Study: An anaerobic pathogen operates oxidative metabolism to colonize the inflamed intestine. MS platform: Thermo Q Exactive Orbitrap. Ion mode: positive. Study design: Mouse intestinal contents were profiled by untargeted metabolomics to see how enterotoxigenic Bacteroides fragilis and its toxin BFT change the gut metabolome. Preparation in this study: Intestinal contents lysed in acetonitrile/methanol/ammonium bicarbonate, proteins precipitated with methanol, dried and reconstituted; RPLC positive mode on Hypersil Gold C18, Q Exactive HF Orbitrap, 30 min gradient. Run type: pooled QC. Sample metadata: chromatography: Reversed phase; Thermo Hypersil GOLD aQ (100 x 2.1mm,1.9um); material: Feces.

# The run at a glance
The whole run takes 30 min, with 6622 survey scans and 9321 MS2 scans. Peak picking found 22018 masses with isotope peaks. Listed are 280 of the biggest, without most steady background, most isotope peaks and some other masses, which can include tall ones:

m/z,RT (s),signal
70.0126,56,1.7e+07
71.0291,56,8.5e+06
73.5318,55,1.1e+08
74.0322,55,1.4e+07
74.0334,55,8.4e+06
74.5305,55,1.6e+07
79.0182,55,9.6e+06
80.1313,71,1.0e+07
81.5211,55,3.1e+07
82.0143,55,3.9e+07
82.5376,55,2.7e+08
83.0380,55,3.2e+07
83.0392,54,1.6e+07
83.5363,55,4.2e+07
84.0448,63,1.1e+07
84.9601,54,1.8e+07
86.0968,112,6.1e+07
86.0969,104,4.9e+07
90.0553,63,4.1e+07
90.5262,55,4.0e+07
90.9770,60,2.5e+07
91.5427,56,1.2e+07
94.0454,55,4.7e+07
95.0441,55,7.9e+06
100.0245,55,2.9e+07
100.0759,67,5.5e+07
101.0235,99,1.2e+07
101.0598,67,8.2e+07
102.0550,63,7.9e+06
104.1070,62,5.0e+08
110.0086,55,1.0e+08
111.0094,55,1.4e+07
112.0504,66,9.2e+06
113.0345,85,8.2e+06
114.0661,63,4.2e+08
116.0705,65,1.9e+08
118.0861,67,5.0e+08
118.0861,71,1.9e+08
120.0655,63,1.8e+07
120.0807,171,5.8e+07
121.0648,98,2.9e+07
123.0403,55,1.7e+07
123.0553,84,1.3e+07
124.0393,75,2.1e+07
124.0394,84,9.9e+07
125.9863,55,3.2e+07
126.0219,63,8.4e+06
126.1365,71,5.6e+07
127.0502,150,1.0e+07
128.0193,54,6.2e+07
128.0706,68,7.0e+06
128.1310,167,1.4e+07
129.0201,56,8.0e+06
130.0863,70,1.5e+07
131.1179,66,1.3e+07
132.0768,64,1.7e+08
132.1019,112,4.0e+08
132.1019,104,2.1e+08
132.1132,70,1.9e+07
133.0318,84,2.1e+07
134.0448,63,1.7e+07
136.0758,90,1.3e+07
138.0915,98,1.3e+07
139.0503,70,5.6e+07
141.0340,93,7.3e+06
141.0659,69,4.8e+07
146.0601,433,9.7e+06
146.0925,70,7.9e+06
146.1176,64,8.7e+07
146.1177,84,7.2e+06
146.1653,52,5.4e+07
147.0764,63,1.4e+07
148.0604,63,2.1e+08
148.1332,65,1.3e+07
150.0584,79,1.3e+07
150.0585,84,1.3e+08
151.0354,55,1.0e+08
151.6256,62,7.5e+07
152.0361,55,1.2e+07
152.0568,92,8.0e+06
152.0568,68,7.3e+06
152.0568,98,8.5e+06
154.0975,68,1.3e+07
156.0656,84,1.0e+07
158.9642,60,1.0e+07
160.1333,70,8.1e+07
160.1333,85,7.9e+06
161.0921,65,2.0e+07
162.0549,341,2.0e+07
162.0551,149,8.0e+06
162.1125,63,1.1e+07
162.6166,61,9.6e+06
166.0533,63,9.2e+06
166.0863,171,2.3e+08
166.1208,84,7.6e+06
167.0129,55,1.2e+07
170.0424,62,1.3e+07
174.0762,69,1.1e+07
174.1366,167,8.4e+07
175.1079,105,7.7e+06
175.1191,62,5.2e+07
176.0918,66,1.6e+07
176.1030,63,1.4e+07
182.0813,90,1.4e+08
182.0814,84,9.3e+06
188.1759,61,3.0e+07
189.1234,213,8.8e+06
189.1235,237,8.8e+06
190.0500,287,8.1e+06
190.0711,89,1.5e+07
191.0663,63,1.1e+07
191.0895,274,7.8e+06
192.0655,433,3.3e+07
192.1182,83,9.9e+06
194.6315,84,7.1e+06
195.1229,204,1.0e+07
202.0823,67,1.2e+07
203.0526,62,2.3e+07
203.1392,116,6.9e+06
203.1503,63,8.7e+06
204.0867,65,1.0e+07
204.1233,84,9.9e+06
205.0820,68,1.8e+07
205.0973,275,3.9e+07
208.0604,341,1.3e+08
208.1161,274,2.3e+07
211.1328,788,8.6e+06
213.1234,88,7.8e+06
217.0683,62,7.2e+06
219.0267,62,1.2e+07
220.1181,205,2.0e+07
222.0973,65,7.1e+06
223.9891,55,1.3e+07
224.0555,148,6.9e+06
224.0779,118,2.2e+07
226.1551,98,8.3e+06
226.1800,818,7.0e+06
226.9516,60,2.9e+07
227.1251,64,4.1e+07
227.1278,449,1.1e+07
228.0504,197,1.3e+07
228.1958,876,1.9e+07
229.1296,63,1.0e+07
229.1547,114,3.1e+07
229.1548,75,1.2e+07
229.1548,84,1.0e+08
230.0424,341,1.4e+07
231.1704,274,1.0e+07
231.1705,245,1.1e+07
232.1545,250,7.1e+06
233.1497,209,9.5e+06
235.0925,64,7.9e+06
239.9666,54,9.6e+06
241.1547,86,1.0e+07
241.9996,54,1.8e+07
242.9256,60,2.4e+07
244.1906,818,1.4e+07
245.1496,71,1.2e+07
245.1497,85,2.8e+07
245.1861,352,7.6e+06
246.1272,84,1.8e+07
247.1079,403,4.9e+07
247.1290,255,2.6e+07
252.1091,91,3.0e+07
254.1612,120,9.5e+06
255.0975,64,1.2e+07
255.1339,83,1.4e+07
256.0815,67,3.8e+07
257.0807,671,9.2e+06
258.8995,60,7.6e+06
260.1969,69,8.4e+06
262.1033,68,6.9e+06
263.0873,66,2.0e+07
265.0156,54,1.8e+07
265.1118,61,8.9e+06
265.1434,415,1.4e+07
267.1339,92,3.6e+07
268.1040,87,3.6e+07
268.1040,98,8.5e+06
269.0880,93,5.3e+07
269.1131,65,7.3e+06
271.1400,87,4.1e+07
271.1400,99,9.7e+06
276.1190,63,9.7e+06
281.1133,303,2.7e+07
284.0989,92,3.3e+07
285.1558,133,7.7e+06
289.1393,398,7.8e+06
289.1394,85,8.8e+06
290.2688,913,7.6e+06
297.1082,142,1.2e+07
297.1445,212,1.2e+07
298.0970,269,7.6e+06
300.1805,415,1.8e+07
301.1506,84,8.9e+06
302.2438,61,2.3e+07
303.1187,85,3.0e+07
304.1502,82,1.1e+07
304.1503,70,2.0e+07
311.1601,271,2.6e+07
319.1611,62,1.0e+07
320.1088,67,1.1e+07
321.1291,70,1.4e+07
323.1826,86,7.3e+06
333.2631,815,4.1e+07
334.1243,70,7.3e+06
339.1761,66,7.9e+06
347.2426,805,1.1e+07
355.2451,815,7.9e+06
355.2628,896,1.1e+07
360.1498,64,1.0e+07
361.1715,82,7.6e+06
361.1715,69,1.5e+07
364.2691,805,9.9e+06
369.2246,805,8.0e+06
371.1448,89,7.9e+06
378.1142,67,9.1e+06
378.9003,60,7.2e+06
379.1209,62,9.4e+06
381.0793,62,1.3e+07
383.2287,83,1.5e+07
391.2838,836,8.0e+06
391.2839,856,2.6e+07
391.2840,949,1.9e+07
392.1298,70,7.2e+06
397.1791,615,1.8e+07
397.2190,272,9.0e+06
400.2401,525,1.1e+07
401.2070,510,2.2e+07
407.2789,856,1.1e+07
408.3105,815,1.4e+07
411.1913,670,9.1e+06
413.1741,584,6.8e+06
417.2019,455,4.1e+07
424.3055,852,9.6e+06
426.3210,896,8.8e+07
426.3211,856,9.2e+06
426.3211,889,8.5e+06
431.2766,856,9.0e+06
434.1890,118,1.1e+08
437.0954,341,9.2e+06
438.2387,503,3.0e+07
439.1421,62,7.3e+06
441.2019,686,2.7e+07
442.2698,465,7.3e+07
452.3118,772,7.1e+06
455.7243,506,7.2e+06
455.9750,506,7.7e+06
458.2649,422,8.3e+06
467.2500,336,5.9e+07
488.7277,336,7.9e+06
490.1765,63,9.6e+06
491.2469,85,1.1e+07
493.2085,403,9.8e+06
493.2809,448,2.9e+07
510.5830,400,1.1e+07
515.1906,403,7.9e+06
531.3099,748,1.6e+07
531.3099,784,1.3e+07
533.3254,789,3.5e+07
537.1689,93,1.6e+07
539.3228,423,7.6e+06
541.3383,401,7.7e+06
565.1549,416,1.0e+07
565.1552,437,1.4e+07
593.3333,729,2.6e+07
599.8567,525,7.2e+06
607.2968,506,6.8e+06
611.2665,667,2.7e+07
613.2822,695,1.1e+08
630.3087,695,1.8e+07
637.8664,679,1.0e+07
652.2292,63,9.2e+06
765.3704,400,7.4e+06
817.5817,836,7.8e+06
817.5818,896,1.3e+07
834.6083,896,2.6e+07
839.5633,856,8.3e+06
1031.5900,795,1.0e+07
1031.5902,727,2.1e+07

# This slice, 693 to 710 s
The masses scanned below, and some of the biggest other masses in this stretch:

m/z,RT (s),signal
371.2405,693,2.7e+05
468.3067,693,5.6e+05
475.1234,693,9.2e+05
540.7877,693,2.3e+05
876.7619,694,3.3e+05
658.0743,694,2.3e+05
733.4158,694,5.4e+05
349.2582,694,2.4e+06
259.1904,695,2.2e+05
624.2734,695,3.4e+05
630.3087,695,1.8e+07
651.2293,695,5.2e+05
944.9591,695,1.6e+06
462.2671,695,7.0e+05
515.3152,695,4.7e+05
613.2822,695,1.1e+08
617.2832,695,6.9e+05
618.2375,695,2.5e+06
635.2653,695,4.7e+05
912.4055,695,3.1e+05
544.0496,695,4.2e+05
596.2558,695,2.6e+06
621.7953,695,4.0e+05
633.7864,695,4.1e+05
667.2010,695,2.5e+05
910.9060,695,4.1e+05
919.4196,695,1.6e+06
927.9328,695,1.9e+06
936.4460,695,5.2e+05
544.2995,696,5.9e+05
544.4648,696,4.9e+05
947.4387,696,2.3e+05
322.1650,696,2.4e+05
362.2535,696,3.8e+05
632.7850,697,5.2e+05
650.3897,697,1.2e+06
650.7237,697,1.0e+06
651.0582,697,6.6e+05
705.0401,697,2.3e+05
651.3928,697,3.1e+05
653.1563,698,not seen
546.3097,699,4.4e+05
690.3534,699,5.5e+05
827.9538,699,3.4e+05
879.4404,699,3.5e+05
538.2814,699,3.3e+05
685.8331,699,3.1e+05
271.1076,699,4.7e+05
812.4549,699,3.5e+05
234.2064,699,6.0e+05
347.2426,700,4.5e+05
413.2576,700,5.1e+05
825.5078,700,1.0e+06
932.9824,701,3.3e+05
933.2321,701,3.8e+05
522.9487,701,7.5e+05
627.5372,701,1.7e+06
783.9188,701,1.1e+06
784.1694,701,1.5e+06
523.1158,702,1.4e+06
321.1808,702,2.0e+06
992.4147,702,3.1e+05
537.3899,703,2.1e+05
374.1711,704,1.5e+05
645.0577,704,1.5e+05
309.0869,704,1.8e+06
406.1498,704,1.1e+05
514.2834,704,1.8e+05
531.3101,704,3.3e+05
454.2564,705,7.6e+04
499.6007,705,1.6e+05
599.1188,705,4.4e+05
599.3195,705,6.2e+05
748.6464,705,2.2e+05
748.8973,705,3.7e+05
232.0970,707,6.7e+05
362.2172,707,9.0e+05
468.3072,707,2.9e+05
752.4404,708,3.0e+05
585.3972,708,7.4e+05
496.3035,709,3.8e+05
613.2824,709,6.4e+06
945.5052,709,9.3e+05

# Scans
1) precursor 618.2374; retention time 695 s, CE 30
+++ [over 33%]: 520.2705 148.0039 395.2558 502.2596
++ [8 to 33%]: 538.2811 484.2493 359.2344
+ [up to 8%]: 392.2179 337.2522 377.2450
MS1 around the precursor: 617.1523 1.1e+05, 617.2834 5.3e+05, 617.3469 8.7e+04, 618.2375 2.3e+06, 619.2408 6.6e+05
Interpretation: [M+Na]+ of C26H45NO10S2; a weak lead is 3-Sulfocholyltaurine, CC(CCC(=O)NCCS(=O)(=O)O)C1CCC2C3C(O)CC4CC(OS(=O)(=O)O)CCC4(C)C3CC(O)C12C or something close to it. Likely class: Steroids and steroid derivatives.
Ranked candidates for C26H45NO10S2 [M+Na]+: 3-Sulfocholyltaurine, CC(CCC(=O)NCCS(=O)(=O)O)C1CCC2C3C(O)CC4CC(OS(=O)(=O)O)CCC4(C)C3CC(O)C12C (0.14) | CC(CCC(=O)NCCS(=O)(=O)O)C1CCC2C3C(OS(=O)(=O)O)CC4CC(O)CCC4(C)C3CC(O)C12C (0.09) | CC(CCC(=O)NCCS(=O)(=O)O)C1CCC2C3C(OS(=O)(=O)O)C(O)C4CC(O)CCC4(C)C3CCC12C (0.07) | something else (0.70)
Peaks: m/z 337.2522 C24H33O+ | m/z 484.2493 C25H40O7S+• | m/z 502.2596 C25H42O8S+• | m/z 520.2705 C26H43NNaO6S+ | m/z 538.2811 C26H45NNaO7S+

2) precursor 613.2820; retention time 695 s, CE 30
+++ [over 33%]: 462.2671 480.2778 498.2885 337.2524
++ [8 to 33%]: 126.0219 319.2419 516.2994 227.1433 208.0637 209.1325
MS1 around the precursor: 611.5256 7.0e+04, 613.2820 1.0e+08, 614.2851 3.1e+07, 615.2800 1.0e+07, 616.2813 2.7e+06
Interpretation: Comes out with scan 1, and together they fit one molecule, C26H45NO10S2, as [M+Na]+ there and [M+NH4]+ here. The ion is then C26H49N2O10S2+.

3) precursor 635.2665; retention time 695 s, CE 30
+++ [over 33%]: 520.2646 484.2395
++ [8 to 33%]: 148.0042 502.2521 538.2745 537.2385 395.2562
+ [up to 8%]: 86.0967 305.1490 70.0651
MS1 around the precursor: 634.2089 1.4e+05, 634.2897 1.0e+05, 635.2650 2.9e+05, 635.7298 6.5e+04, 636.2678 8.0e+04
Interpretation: Tentative composition C26H48N2NaO10S2+. This ion alone may not settle the call.
Peaks: m/z 70.0651 C4H8N+ | m/z 86.0967 C5H12N+ | m/z 148.0042 C2H7NNaO3S+ | m/z 305.1490 C16H21N2O4+ | m/z 484.2395 C21H42NO7S2+ | m/z 502.2521 C21H44NO8S2+

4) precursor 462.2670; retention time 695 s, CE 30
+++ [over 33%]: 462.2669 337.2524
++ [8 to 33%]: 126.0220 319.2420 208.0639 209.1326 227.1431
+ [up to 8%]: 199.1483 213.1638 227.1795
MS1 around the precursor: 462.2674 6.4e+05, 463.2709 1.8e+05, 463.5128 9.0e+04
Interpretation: Tentative composition C26H40NO4S+. May be an in-source fragment.
Peaks: m/z 126.0220 C2H8NO3S+ | m/z 199.1483 C15H19+ | m/z 208.0639 C7H14NO4S+ | m/z 209.1326 C16H17+ | m/z 213.1638 C16H21+ | m/z 227.1431 C16H19O+ | m/z 227.1795 C17H23+ | m/z 319.2420 C24H31+ | m/z 337.2524 C24H33O+ | m/z 462.2669 C26H40NO4S+ (precursor)

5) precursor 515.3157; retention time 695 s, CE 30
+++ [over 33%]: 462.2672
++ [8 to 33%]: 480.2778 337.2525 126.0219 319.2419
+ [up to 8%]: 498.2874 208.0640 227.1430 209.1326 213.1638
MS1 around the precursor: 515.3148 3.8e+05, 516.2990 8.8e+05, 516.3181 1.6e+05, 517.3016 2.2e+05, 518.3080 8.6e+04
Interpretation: Tentative composition C26H47N2O6S+. Likely class: Steroids and steroid derivatives.
Peaks: m/z 126.0219 C2H8NO3S+ | m/z 208.0640 C7H14NO4S+ | m/z 213.1638 C16H21+ | m/z 227.1430 C16H19O+ | m/z 462.2672 C26H40NO4S+ | m/z 480.2778 C26H42NO5S+ | m/z 498.2874 C26H44NO6S+

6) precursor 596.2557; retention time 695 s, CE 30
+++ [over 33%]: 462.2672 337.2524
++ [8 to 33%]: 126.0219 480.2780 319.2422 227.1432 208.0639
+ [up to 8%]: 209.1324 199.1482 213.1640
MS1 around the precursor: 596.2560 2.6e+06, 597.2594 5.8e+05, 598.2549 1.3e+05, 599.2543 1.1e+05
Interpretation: Comes out with scan 1, and the two masses fit one molecule, C26H45NO10S2, as [M+Na]+ there and [M+H]+ here. That would make the ion C26H46NO10S2+.

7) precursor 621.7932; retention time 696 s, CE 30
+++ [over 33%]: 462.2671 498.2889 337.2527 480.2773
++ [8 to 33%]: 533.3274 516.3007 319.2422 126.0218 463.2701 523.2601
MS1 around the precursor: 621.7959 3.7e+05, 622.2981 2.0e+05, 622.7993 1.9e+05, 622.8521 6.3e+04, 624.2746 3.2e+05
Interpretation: No confident formula. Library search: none.

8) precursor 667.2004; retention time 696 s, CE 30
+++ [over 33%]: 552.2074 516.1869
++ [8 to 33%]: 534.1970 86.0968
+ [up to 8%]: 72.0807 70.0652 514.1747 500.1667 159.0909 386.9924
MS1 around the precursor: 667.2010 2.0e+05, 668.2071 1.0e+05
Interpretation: Fragments with one fitting formula: 86.0968 C5H12N+, 72.0807 C4H10N+. No confident formula. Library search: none.

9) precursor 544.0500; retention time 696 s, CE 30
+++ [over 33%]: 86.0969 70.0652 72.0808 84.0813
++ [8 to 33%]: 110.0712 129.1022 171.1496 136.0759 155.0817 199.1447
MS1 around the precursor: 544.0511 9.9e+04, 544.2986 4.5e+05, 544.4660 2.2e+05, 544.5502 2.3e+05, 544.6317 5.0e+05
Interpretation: Fragments with one fitting formula: 171.1496 C9H19N2O+, 155.0817 C7H11N2O2+, 136.0759 C8H10NO+, 129.1022 C6H13N2O+, 110.0712 C5H8N3+, 86.0969 C5H12N+, 84.0813 C5H10N+, 72.0808 C4H10N+, 70.0652 C4H8N+. Possible markers: 136.0759 (tyrosine immonium), 110.0712 (histidine immonium), 86.0969 (leucine or isoleucine immonium). No confident formula. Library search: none. The spectrum may be mixed.

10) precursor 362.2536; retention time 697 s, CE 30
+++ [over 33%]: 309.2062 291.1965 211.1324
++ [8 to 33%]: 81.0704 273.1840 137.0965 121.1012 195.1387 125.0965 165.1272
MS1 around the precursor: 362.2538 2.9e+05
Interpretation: Likely formula C18H32O6 ([M+NH4]+, ion C18H36NO6+).
Peaks: m/z 81.0704 C6H9+ | m/z 121.1012 C9H13+ | m/z 125.0965 C8H13O+ | m/z 137.0965 C9H13O+ | m/z 165.1272 C11H17O+ | m/z 195.1387 C12H19O2+ | m/z 291.1965 C18H27O3+ | m/z 309.2062 C18H29O4+

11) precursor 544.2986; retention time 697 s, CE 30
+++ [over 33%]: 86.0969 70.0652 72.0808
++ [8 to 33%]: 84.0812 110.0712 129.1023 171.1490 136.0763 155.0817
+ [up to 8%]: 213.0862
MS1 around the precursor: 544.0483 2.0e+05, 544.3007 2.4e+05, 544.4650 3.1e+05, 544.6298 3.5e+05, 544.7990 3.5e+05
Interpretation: Fragments with one fitting formula: 171.1490 C9H19N2O+, 155.0817 C7H11N2O2+, 129.1023 C6H13N2O+, 110.0712 C5H8N3+, 86.0969 C5H12N+, 84.0812 C5H10N+, 72.0808 C4H10N+, 70.0652 C4H8N+. Possible markers: 110.0712 (histidine immonium), 86.0969 (leucine or isoleucine immonium), 84.0812 (lysine or pipecolate immonium). No confident formula. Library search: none. The spectrum may be mixed.

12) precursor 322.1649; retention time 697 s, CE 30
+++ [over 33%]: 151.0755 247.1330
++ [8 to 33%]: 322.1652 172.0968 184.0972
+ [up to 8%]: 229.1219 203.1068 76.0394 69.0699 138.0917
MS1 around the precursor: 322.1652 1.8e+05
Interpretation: Ion formula C17H24NO5+; adduct and structure open. Likely class: Carboxylic acids and derivatives.
Peaks: m/z 76.0394 C2H6NO2+ | m/z 151.0755 C9H11O2+ | m/z 172.0968 C8H14NO3+ | m/z 184.0972 C9H14NO3+ | m/z 203.1068 C13H15O2+ | m/z 229.1219 C15H17O2+ | m/z 247.1330 C15H19O3+ | m/z 322.1652 C17H24NO5+ (precursor)

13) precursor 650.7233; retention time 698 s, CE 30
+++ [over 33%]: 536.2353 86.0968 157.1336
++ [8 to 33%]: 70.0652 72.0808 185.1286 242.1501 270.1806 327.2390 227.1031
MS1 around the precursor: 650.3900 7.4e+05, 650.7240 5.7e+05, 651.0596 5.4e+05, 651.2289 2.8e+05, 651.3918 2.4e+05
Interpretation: Fragments with one fitting formula: 157.1336 C8H17N2O+, 86.0968 C5H12N+, 72.0808 C4H10N+, 70.0652 C4H8N+. Possible markers: 86.0968 (leucine or isoleucine immonium), 70.0652 (proline immonium). No confident formula. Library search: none. The spectrum may be mixed.

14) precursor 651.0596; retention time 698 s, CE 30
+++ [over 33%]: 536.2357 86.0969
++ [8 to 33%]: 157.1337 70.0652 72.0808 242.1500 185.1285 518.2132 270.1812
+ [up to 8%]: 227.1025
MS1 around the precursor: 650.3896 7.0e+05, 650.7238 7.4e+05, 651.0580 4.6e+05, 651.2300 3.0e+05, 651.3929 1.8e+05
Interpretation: Fragments with one fitting formula: 157.1337 C8H17N2O+, 86.0969 C5H12N+, 72.0808 C4H10N+, 70.0652 C4H8N+. Possible markers: 86.0969 (leucine or isoleucine immonium), 70.0652 (proline immonium). No confident formula. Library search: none. The spectrum may be mixed.

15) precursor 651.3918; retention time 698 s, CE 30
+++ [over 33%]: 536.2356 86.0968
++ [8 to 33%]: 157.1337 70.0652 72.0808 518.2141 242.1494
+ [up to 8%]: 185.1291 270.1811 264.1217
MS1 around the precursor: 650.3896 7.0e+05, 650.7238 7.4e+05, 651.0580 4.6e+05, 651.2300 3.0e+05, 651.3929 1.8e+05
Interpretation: Fragments with one fitting formula: 157.1337 C8H17N2O+, 86.0968 C5H12N+, 72.0808 C4H10N+, 70.0652 C4H8N+. Possible markers: 86.0968 (leucine or isoleucine immonium), 70.0652 (proline immonium). No confident formula. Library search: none. The spectrum may be mixed.

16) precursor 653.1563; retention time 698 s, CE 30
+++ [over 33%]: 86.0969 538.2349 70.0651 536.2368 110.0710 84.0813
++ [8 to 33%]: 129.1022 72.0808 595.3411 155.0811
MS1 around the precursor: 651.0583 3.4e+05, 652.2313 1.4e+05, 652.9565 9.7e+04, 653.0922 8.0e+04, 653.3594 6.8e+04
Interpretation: Fragments with one fitting formula: 155.0811 C7H11N2O2+, 129.1022 C6H13N2O+, 110.0710 C5H8N3+, 86.0969 C5H12N+, 84.0813 C5H10N+, 72.0808 C4H10N+, 70.0651 C4H8N+. Possible markers: 110.0710 (histidine immonium), 86.0969 (leucine or isoleucine immonium), 84.0813 (lysine or pipecolate immonium). No confident formula. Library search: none.

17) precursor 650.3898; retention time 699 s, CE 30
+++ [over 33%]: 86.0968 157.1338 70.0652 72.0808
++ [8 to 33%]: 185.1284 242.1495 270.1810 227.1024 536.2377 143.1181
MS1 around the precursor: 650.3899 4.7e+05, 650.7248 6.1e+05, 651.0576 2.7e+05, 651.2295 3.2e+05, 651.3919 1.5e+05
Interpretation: Tentative composition C35H56NO10+. This spectrum alone may not be enough to confirm it. The spectrum may be mixed.

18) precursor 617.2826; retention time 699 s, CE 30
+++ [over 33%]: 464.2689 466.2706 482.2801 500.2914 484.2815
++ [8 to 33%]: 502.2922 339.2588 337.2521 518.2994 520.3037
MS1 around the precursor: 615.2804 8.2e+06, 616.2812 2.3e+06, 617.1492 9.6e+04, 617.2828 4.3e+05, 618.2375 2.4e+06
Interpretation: No confident formula. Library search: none.

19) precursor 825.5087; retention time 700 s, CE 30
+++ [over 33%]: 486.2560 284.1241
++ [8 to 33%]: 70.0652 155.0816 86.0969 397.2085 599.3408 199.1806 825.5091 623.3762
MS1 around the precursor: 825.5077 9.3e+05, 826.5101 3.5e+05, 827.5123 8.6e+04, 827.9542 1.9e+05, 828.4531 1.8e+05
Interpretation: Tentative composition C39H69N8O11+.
Peaks: m/z 70.0652 C4H8N+ | m/z 86.0969 C5H12N+ | m/z 155.0816 C7H11N2O2+ | m/z 199.1806 C11H23N2O+ | m/z 284.1241 C12H18N3O5+ | m/z 486.2560 C21H36N5O8+ | m/z 599.3408 C27H47N6O9+ | m/z 623.3762 C30H51N6O8+ | m/z 825.5091 C39H69N8O11+ (precursor)

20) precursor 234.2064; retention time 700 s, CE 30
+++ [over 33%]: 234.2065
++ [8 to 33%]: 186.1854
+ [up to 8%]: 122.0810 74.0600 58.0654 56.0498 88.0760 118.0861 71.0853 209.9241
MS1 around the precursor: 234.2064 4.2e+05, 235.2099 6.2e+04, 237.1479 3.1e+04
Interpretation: Tentatively N,N-bis(2-hydroxyethyl)octan-1-amine oxide, CCCCCCCC[N+]([O-])(CCO)CCO (C12H27NO3, [M+H]+). Likely class: Organonitrogen compounds.
Ranked candidates for C12H27NO3 [M+H]+: N,N-bis(2-hydroxyethyl)octan-1-amine oxide, CCCCCCCC[N+]([O-])(CCO)CCO (0.53) | CCCCC(CC)C[N+]([O-])(CCO)CCO (in silico) (0.03) | something else (0.44)
Peaks: m/z 56.0498 C3H6N+ | m/z 58.0654 C3H8N+ | m/z 71.0853 C5H11+ | m/z 74.0600 C3H8NO+ | m/z 88.0760 C4H10NO+ | m/z 118.0861 C5H12NO2+ | m/z 122.0810 C4H12NO3+ | m/z 186.1854 C11H24NO+ | m/z 234.2065 C12H28NO3+ (precursor)

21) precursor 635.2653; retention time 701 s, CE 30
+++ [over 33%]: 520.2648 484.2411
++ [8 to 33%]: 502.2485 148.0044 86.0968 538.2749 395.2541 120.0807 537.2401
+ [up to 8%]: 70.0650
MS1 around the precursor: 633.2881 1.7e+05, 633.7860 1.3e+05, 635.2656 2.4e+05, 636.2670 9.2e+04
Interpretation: Ion formula C26H48N2NaO10S2+; adduct and structure open. This ion alone may not settle the call.
Peaks: m/z 70.0650 C4H8N+ | m/z 86.0968 C5H12N+ | m/z 120.0807 C8H10N+ | m/z 148.0044 C2H7NNaO3S+ | m/z 484.2411 C21H42NO7S2+ | m/z 502.2485 C24H40NO8S+

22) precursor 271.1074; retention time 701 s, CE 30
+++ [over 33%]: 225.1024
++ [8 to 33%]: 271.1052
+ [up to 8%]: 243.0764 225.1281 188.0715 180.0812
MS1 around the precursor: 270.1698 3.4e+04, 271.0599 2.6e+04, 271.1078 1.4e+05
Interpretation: Likely formula C15H14N2O3 ([M+H]+, ion C15H15N2O3+).
Ranked candidates for C15H14N2O3 [M+H]+: 2-(but-2-ynoylamino)-3-(1H-indol-3-yl)propanoic acid, CC#CC(=O)NC(Cc1c[nH]c2ccccc12)C(=O)O (0.17) | something else (0.83)
Peaks: m/z 225.1024 C14H13N2O+ | m/z 271.1052 C15H15N2O3+ (precursor)

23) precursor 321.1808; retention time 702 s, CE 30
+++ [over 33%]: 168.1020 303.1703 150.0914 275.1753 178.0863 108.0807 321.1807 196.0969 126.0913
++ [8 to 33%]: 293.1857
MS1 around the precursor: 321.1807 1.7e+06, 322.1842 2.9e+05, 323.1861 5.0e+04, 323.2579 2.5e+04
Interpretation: Likely formula C17H24N2O4 ([M+H]+, ion C17H25N2O4+).
Peaks: m/z 108.0807 C7H10N+ | m/z 126.0913 C7H12NO+ | m/z 150.0914 C9H12NO+ | m/z 168.1020 C9H14NO2+ | m/z 178.0863 C10H12NO2+ | m/z 196.0969 C10H14NO3+ | m/z 275.1753 C16H23N2O2+ | m/z 293.1857 C16H25N2O3+ | m/z 303.1703 C17H23N2O3+ | m/z 321.1807 C17H25N2O4+ (precursor)

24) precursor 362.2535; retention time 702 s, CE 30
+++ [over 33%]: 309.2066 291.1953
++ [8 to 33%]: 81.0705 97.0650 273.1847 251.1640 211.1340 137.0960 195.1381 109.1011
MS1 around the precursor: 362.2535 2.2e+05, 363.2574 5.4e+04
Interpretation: Likely formula C18H32O6 ([M+NH4]+, ion C18H36NO6+).
Peaks: m/z 81.0705 C6H9+ | m/z 97.0650 C6H9O+ | m/z 109.1011 C8H13+ | m/z 137.0960 C9H13O+ | m/z 195.1381 C12H19O2+ | m/z 251.1640 C15H23O3+ | m/z 273.1847 C18H25O2+ | m/z 291.1953 C18H27O3+ | m/z 309.2066 C18H29O4+

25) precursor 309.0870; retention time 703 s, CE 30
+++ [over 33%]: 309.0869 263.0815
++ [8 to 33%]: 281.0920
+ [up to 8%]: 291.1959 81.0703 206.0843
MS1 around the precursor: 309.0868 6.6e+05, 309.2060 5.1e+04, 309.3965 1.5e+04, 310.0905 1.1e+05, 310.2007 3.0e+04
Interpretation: [M+H]+ of C17H12N2O4, probably Flazin, O=C(O)c1cc2c([nH]c3ccccc32)c(-c2ccc(CO)o2)n1.
Ranked candidates for C17H12N2O4 [M+H]+: Flazin, O=C(O)c1cc2c([nH]c3ccccc32)c(-c2ccc(CO)o2)n1 (0.76) | something else (0.24)
Peaks: m/z 263.0815 C16H11N2O2+ | m/z 281.0920 C16H13N2O3+ | m/z 309.0869 C17H13N2O4+ (precursor)

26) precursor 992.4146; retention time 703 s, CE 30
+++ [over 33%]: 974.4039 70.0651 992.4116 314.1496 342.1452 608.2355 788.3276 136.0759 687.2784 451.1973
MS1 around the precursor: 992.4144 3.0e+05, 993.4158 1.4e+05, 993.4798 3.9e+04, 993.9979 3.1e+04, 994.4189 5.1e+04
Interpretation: [M+H]+ of C50H57N9O13. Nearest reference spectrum Legumenin, CC(C)C1NC(=O)C2NC(=O)C(Cc3ccc(O)cc3)NC(=O)C3CCCN3C(=O)C3CC(Oc4ccc(cc4)CC(NC1=O)C(=O)NC(C(C)O)C(=O)NC(C(=O)O)Cc1cn2c2ccccc12)C(=O)N3; the fit is partial, so an isomer is as likely.
Peaks: m/z 70.0651 C4H8N+ | m/z 136.0759 C8H10NO+ | m/z 314.1496 C17H20N3O3+ | m/z 342.1452 C18H20N3O4+ | m/z 974.4039 C50H56N9O12+ | m/z 992.4116 C50H58N9O13+ (precursor)

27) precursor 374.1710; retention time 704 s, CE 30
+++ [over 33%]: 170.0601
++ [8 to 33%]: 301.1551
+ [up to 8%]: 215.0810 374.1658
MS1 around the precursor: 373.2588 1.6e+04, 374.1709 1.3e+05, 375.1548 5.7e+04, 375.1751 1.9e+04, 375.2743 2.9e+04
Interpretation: Likely formula C19H23N3O5 ([M+H]+, ion C19H24N3O5+).
Peaks: m/z 170.0601 C11H8NO+ | m/z 215.0810 C12H11N2O2+ | m/z 301.1551 C17H21N2O3+

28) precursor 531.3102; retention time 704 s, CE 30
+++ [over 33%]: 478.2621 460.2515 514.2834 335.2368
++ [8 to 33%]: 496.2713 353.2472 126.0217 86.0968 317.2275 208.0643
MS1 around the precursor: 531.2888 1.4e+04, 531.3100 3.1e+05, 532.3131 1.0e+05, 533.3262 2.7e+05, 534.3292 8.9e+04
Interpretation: Likely formula C26H43NO7S ([M+NH4]+, ion C26H47N2O7S+). Likely class: Steroids and steroid derivatives.
Ranked candidates for C26H43NO7S [M+NH4]+: CC(CCC(=O)NCCS(=O)(=O)O)C1CCC2C3C(=O)C(O)C4CC(O)CCC4(C)C3CCC12C (in silico) (0.14) | 7-oxo-taurodeoxycholate, CC(CCC(=O)NCCS(=O)(=O)O)C1CCC2C3C(=O)CC4CC(O)CCC4(C)C3CC(O)C12C (0.14) | something else (0.72)
Peaks: m/z 86.0968 C5H12N+ | m/z 126.0217 C2H8NO3S+ | m/z 208.0643 C7H14NO4S+ | m/z 317.2275 C24H29+ | m/z 460.2515 C26H38NO4S+ | m/z 478.2621 C26H40NO5S+ | m/z 514.2834 C26H44NO7S+

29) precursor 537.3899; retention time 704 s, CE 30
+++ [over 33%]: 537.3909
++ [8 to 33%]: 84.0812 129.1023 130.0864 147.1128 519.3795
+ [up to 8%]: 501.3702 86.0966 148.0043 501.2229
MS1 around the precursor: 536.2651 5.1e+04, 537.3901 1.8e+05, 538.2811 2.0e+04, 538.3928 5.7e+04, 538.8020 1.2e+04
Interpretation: Likely formula C30H52N2O6 ([M+H]+, ion C30H53N2O6+). Likely class: Steroids and steroid derivatives.
Ranked candidates for C30H52N2O6 [M+H]+: Lys-bMCA, CC(CCC(=O)NC(CCCCN)C(=O)O)C1CCC2C3C(O)C(O)C4CC(O)CCC4(C)C3CCC12C (in silico) (0.07) | Lys-CA, CC(CCC(=O)NC(CCCCN)C(=O)O)C1CCC2C3C(O)CC4CC(O)CCC4(C)C3CC(O)C12C (0.05) | something else (0.88)
Peaks: m/z 84.0812 C5H10N+ | m/z 86.0966 C5H12N+ | m/z 129.1023 C6H13N2O+ | m/z 130.0864 C6H12NO2+ | m/z 147.1128 C6H15N2O2+ | m/z 501.3702 C30H49N2O4+ | m/z 519.3795 C30H51N2O5+ | m/z 537.3909 C30H53N2O6+ (precursor)

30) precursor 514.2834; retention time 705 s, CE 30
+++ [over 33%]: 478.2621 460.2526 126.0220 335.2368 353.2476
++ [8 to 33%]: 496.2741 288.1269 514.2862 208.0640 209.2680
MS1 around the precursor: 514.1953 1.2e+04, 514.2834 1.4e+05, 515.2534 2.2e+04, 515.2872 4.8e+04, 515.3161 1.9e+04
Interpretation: Comes out with scan 28, and the two masses fit one molecule, C26H43NO7S, as [M+NH4]+ there and [M+H]+ here. [M+H]+ of C26H43NO7S; a weak lead is 7-oxo-taurodeoxycholate, CC(CCC(=O)NCCS(=O)(=O)O)C1CCC2C3C(=O)CC4CC(O)CCC4(C)C3CC(O)C12C or something close to it. Likely class: Steroids and steroid derivatives.
Ranked candidates for C26H43NO7S [M+H]+: 7-oxo-taurodeoxycholate, CC(CCC(=O)NCCS(=O)(=O)O)C1CCC2C3C(=O)CC4CC(O)CCC4(C)C3CC(O)C12C (0.18) | CC(CCC(=O)NCCS(=O)(=O)O)C1CCC2C3C(=O)C(O)C4CC(O)CCC4(C)C3CCC12C (in silico) (0.06) | something else (0.76)
Peaks: m/z 126.0220 C2H8NO3S+ | m/z 208.0640 C7H14NO4S+ | m/z 288.1269 C13H22NO4S+ | m/z 335.2368 C24H31O+ | m/z 353.2476 C24H33O2+ | m/z 460.2526 C26H38NO4S+ | m/z 478.2621 C26H40NO5S+ | m/z 496.2741 C26H42NO6S+ | m/z 514.2862 C26H44NO7S+ (precursor)

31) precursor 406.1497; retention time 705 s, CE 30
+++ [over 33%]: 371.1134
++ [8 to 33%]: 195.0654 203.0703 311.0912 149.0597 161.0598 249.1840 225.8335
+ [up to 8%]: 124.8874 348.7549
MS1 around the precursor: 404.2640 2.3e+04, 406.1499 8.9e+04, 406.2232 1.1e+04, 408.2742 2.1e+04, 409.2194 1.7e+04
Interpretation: Likely formula C20H20O8 ([M+NH4]+, ion C20H24NO8+).
Peaks: m/z 149.0597 C9H9O2+ | m/z 161.0598 C10H9O2+ | m/z 195.0654 C10H11O4+ | m/z 203.0703 C12H11O3+ | m/z 311.0912 C18H15O5+ | m/z 371.1134 C20H19O7+

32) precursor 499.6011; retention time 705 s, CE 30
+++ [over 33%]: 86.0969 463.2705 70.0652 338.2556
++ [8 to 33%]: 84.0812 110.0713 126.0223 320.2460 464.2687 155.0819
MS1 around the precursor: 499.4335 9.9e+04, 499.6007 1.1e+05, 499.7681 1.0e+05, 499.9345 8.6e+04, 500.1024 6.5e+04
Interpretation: Fragments with one fitting formula: 155.0819 C7H11N2O2+, 110.0713 C5H8N3+, 86.0969 C5H12N+, 84.0812 C5H10N+, 70.0652 C4H8N+. Possible markers: 110.0713 (histidine immonium), 86.0969 (leucine or isoleucine immonium), 84.0812 (lysine or pipecolate immonium). No confident formula. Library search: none. The spectrum may be mixed.

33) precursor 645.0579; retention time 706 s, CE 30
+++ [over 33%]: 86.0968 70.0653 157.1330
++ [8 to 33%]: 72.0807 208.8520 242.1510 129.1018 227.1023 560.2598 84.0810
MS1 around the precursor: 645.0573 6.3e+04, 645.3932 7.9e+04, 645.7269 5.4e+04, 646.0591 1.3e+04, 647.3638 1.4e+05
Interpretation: Fragments with one fitting formula: 86.0968 C5H12N+, 84.0810 C5H10N+, 72.0807 C4H10N+, 70.0653 C4H8N+. Possible markers: 86.0968 (leucine or isoleucine immonium), 70.0653 (proline immonium). No confident formula. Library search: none. The spectrum may be mixed.

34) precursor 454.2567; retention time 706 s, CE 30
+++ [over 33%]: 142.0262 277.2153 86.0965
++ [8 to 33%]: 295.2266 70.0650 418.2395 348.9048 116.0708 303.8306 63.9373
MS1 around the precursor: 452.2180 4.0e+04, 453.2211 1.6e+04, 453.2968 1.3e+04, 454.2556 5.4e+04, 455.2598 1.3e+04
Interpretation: Fragments with one fitting formula: 116.0708 C5H10NO2+, 86.0965 C5H12N+, 70.0650 C4H8N+. Possible markers: 86.0965 (leucine or isoleucine immonium), 70.0650 (proline immonium). No confident formula. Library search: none.

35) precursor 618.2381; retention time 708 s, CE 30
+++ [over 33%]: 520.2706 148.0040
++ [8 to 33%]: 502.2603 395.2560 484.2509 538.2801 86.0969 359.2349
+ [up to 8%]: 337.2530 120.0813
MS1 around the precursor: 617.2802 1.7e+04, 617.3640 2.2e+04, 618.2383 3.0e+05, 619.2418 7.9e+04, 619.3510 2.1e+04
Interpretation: Likely formula C26H45NO10S2 ([M+Na]+, ion C26H45NNaO10S2+). Likely class: Steroids and steroid derivatives.
Ranked candidates for C26H45NO10S2 [M+Na]+: 3-Sulfocholyltaurine, CC(CCC(=O)NCCS(=O)(=O)O)C1CCC2C3C(O)CC4CC(OS(=O)(=O)O)CCC4(C)C3CC(O)C12C (0.08) | CC(CCC(=O)NCCS(=O)(=O)O)C1CCC2C3C(OS(=O)(=O)O)C(O)C4CC(O)CCC4(C)C3CCC12C (0.03) | something else (0.89)
Peaks: m/z 86.0969 C5H12N+ | m/z 120.0813 C8H10N+ | m/z 484.2509 C22H39NNaO9+ | m/z 502.2603 C25H42O8S+• | m/z 520.2706 C26H43NNaO6S+ | m/z 538.2801 C26H45NNaO7S+

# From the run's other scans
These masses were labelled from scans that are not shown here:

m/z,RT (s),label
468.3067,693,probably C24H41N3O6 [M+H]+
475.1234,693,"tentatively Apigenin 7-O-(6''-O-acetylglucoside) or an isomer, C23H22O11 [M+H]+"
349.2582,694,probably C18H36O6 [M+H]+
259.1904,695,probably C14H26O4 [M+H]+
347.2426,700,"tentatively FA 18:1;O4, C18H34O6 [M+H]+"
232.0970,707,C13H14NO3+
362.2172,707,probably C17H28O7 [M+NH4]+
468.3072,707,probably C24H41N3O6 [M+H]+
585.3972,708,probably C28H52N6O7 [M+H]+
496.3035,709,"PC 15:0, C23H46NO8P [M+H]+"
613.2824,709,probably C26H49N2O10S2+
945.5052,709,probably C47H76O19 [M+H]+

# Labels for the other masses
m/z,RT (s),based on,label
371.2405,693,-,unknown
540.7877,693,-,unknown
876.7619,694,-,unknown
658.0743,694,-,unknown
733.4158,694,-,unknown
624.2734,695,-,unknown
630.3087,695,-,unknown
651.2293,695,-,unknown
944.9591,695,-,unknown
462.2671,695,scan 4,tentatively C26H40NO4S+
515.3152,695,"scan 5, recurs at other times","tentatively C26H47N2O6S+ (perhaps background, or a peak's tail)"
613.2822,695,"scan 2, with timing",probably [M+NH4]+ of the molecule that gives 618.2375 (tentatively 3-Sulfocholyltaurine or an isomer)
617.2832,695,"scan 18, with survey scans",probably an isotope peak of 613.2822
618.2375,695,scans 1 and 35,"tentatively 3-Sulfocholyltaurine or an isomer, C26H45NO10S2 [M+Na]+"
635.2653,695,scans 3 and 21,tentatively C26H48N2NaO10S2+
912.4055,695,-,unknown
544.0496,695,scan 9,unknown
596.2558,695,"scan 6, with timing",probably [M+H]+ of the molecule that gives 618.2375 (tentatively 3-Sulfocholyltaurine or an isomer)
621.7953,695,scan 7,unknown
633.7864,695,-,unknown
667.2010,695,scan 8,unknown
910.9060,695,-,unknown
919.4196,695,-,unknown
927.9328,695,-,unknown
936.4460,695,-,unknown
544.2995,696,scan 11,unknown
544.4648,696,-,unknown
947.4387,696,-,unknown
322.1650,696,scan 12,C17H24NO5+
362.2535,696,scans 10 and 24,probably C18H32O6 [M+NH4]+
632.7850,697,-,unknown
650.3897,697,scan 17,tentatively C35H56NO10+ (the spectrum may be mixed)
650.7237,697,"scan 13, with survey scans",probably an isotope peak of 650.3897
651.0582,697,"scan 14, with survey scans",probably an isotope peak of 650.3897
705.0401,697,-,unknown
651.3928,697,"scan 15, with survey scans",probably an isotope peak of 650.3897
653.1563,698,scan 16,unknown
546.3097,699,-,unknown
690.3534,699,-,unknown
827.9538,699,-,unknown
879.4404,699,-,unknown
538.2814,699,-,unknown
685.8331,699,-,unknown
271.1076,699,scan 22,probably C15H14N2O3 [M+H]+
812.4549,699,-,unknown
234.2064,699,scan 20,"tentatively N,N-bis(2-hydroxyethyl)octan-1-amine oxide, C12H27NO3 [M+H]+, usually a lab contaminant"
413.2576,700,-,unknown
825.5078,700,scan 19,tentatively C39H69N8O11+
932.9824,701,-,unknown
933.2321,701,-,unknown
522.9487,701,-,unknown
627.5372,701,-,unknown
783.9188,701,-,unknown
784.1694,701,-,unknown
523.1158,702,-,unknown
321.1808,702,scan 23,probably C17H24N2O4 [M+H]+
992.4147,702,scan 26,"tentatively Legumenin or an isomer, C50H57N9O13 [M+H]+"
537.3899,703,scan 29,probably C30H52N2O6 [M+H]+
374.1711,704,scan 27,probably C19H23N3O5 [M+H]+
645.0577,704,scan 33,unknown
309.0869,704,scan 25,"likely Flazin, C17H12N2O4 [M+H]+"
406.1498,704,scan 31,probably C20H20O8 [M+NH4]+
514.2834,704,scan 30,"tentatively 7-oxo-taurodeoxycholate or an isomer, C26H43NO7S [M+H]+"
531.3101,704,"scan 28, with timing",probably [M+NH4]+ of the molecule that gives 514.2834 (tentatively 7-oxo-taurodeoxycholate or an isomer)
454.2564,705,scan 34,unknown
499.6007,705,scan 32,unknown
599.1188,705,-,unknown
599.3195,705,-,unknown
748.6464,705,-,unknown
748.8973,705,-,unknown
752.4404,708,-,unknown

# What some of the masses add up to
- At 695 s, 3 masses probably come from one molecule, tentatively 3-Sulfocholyltaurine or an isomer (C26H45NO10S2): 618.2375 [M+Na]+, 596.2558 [M+H]+ and 613.2822 [M+NH4]+.
- At 704 s, 2 masses probably come from one molecule, tentatively 7-oxo-taurodeoxycholate or an isomer (C26H43NO7S): 514.2834 [M+H]+ and 531.3101 [M+NH4]+.